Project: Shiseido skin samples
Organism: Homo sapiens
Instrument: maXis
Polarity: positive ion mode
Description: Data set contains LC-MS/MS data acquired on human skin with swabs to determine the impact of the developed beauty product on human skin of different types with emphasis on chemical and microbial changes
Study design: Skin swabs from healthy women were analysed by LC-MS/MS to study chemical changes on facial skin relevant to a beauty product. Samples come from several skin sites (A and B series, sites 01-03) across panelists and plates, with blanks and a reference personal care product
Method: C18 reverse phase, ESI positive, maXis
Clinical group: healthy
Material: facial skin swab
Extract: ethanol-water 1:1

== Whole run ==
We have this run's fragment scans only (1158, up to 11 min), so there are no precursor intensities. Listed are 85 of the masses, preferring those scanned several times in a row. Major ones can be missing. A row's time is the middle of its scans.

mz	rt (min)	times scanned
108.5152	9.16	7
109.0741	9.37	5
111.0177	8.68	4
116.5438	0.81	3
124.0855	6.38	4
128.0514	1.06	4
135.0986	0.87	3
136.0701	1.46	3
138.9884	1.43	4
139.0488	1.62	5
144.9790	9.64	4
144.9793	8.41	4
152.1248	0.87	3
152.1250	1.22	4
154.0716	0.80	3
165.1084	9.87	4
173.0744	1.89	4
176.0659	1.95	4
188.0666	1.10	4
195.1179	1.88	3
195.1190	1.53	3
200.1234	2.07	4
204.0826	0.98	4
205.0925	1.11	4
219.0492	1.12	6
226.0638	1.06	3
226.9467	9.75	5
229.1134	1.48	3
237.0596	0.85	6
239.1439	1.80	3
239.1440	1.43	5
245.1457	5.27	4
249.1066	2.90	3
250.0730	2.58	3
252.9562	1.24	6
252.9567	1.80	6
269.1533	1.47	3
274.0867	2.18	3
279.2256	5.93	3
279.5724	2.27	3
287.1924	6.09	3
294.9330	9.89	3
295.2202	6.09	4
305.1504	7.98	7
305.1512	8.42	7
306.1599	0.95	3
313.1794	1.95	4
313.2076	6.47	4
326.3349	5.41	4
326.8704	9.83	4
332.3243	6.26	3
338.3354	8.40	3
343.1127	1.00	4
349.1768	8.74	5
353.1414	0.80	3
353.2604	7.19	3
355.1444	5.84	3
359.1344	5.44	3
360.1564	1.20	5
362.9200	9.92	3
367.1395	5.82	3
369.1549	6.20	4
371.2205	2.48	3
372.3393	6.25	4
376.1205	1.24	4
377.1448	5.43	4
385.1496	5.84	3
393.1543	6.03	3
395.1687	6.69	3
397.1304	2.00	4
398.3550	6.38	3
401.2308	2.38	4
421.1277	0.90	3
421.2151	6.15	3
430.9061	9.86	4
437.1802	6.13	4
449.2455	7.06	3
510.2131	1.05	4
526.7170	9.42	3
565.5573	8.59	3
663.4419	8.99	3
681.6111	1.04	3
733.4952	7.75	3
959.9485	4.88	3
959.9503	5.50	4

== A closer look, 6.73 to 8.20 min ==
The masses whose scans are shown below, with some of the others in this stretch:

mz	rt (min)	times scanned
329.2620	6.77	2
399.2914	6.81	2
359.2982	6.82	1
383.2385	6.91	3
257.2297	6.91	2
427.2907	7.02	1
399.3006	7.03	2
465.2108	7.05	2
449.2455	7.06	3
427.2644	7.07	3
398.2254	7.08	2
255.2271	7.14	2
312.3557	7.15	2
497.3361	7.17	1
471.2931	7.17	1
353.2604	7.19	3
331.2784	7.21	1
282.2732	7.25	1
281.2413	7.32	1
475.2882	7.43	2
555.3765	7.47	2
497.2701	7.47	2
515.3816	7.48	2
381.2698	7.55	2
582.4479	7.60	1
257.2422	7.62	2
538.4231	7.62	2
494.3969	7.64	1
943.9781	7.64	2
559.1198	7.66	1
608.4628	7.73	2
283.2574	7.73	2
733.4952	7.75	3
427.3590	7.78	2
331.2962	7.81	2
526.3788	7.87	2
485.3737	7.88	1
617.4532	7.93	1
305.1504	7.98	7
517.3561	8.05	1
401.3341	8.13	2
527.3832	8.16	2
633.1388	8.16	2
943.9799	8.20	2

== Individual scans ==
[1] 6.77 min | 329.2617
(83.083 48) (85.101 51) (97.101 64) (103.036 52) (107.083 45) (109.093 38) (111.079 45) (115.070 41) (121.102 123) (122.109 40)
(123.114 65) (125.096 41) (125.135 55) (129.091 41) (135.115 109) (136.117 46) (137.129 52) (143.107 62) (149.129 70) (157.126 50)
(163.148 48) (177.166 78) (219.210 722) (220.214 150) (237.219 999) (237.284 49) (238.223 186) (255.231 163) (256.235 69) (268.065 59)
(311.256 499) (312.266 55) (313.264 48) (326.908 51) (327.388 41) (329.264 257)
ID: By mass alone: 121.102 C9H13+, 97.101 C7H13+, 85.101 C6H13+.

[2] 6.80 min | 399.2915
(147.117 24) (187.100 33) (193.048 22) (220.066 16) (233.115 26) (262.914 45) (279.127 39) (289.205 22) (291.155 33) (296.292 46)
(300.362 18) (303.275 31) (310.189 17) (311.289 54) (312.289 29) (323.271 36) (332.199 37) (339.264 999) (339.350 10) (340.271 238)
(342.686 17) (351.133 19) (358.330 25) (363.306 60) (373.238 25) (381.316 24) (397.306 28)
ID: Tentative composition C24H40NaO3+. This ion alone may not settle the call. Estimated probability 0.73.
Peak assignments:
  339.264 C22H36NaO+ (C2H4O2 lost)

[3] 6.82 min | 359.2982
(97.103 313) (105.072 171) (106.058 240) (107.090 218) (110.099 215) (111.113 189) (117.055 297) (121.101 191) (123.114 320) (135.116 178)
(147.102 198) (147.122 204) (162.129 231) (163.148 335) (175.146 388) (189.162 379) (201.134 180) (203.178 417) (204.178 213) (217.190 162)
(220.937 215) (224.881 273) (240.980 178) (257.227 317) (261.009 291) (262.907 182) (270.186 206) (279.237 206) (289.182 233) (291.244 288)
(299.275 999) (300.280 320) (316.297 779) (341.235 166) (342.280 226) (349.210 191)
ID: Neutral losses: C2H4O2 to 299.275. By mass alone: 97.103 C7H13+.

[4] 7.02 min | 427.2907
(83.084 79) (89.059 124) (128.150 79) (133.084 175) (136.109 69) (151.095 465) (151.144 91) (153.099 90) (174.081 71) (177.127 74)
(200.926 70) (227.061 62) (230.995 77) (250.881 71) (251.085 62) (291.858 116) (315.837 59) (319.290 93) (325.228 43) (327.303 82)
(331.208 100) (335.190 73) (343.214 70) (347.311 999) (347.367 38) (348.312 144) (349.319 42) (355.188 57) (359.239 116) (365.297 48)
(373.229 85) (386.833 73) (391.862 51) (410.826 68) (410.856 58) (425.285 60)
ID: By mass alone: 89.059 C4H9O2+, 83.084 C6H11+.

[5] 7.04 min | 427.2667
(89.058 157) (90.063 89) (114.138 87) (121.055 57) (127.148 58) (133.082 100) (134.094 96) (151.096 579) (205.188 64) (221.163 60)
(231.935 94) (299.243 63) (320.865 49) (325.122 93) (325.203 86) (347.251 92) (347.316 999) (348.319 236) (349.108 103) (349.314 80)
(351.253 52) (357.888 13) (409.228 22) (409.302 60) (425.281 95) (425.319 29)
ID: By mass alone: 127.148 C9H19+, 89.058 C4H9O2+.

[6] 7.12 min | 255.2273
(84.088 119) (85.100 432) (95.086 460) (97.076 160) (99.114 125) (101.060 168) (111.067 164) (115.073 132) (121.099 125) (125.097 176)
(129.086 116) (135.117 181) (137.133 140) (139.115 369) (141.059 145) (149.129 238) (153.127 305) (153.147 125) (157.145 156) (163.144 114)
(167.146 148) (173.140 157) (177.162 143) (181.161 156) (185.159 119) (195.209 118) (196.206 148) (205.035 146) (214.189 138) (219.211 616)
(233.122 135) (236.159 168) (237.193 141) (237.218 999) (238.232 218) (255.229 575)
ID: Neutral losses: H2O to 237.218.

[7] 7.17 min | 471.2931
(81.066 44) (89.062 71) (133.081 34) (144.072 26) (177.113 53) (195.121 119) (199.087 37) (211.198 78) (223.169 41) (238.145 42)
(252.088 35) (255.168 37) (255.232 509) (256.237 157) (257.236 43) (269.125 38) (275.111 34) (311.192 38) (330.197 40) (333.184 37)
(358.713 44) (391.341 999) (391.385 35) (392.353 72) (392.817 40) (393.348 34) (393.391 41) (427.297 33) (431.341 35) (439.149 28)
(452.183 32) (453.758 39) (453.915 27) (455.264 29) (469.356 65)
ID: Tentative composition C22H47O8S+. This scan alone may not settle the call. Estimated probability 0.51.
Peak assignments:
  391.341 C22H47O5+ (SO3 lost)
  255.232 C16H31O2+
  223.169 C14H23O2+
  177.113 C8H17O4+
  89.062 C4H9O2+

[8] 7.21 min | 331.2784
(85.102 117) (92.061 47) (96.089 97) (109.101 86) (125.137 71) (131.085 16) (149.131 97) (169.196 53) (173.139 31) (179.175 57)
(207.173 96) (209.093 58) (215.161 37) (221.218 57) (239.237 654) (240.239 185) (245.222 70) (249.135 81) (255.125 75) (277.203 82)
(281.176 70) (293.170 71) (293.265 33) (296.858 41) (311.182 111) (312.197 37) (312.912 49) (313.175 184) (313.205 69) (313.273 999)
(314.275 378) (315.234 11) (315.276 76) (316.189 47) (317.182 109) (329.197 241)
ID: By mass alone: 169.196 C12H25+, 85.102 C6H13+.

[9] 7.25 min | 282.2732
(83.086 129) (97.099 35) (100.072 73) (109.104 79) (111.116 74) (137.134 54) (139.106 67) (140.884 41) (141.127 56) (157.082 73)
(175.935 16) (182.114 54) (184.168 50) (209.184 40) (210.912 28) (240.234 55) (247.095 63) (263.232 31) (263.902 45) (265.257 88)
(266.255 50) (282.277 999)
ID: No confident match or formula.

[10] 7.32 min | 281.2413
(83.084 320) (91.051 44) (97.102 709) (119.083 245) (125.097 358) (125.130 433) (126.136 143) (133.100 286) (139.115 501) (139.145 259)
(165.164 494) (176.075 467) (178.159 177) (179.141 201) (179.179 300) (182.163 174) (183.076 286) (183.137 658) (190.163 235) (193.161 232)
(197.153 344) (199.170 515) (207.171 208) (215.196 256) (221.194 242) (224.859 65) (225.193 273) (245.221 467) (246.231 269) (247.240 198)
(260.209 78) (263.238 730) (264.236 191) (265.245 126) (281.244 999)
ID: Neutral losses: 2 H2O to 245.221.

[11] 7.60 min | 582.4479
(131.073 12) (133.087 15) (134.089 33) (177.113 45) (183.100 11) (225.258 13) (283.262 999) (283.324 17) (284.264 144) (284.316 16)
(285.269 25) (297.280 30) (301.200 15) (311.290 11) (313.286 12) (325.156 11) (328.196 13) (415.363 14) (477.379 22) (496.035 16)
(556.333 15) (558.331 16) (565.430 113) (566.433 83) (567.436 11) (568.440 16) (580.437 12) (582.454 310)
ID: Formula candidates: C30H65NO7P+, score 0.17.

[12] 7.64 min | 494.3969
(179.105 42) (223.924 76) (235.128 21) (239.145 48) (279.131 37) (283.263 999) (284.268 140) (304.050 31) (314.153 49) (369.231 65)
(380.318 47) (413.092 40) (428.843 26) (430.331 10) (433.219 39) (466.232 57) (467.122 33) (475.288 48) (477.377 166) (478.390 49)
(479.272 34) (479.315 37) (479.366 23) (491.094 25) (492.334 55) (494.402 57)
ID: Formula candidates: C33H52NO2+, score 0.18.

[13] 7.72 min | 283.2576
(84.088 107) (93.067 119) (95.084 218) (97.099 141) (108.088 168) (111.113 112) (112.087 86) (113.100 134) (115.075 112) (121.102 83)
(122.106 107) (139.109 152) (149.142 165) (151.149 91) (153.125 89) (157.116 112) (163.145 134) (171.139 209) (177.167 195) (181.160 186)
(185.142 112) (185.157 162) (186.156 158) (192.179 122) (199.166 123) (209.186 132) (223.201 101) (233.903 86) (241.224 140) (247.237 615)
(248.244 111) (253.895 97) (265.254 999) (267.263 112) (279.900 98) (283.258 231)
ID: Neutral losses: 2 H2O to 247.237.

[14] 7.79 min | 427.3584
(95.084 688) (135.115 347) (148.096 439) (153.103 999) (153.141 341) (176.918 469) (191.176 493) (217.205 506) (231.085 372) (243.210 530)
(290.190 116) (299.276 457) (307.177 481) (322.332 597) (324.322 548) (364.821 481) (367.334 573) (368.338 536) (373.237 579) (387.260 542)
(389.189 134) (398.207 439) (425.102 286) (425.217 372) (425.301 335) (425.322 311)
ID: Neutral losses: C2H4O2 to 367.334. By mass alone: 148.096 C6H14NO3+.

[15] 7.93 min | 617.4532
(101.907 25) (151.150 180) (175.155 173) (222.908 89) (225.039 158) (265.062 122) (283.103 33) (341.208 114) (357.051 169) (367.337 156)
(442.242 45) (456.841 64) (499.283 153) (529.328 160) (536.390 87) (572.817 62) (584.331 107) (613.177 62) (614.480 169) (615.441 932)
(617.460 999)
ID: Tentative composition C32H66NaO9+. This ion alone may not settle the call.

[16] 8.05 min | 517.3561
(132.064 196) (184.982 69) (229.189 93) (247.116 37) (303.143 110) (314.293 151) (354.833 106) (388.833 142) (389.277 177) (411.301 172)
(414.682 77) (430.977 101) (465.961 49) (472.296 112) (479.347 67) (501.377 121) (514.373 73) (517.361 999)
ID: Neutral losses: C2H7N to 472.296. By mass alone: 132.064 C5H10NO3+.

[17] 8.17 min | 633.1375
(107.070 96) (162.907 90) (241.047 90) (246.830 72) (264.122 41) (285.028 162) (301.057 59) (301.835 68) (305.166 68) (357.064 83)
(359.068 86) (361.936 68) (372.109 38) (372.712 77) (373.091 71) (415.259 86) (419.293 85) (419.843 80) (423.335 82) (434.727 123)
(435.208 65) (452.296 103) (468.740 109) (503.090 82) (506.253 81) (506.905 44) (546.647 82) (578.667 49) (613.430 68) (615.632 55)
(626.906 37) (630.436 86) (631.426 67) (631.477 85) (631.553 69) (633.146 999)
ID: Tentative composition C27H30NaO16+. This scan alone may not settle the call.

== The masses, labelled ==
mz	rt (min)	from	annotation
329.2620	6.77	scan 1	unassigned
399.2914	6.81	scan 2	tentatively C24H40NaO3+
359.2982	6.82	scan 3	unassigned
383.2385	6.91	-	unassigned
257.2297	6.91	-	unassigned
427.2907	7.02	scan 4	unassigned
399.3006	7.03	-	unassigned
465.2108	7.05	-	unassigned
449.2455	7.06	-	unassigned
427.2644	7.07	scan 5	unassigned
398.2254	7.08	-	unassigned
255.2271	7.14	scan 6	unassigned
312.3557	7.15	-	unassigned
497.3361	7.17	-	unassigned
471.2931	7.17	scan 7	tentatively C22H47O8S+
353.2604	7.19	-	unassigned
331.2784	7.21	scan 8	unassigned
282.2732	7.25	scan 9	unassigned
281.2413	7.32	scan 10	unassigned
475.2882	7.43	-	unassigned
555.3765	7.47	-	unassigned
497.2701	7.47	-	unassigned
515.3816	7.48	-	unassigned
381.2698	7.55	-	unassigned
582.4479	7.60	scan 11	unassigned
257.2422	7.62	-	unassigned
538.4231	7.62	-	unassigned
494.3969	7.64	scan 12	unassigned
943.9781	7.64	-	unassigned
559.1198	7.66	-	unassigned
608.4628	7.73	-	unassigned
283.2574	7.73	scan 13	unassigned
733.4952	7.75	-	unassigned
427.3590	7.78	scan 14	unassigned
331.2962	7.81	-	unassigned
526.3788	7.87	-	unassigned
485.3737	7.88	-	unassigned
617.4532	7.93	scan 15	tentatively C32H66NaO9+
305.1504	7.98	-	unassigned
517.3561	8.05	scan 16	unassigned
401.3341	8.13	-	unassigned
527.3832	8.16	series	likely a PEG-type polymer or detergent, one of a series 44.026 Da apart in neutral mass
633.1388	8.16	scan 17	tentatively C27H30NaO16+
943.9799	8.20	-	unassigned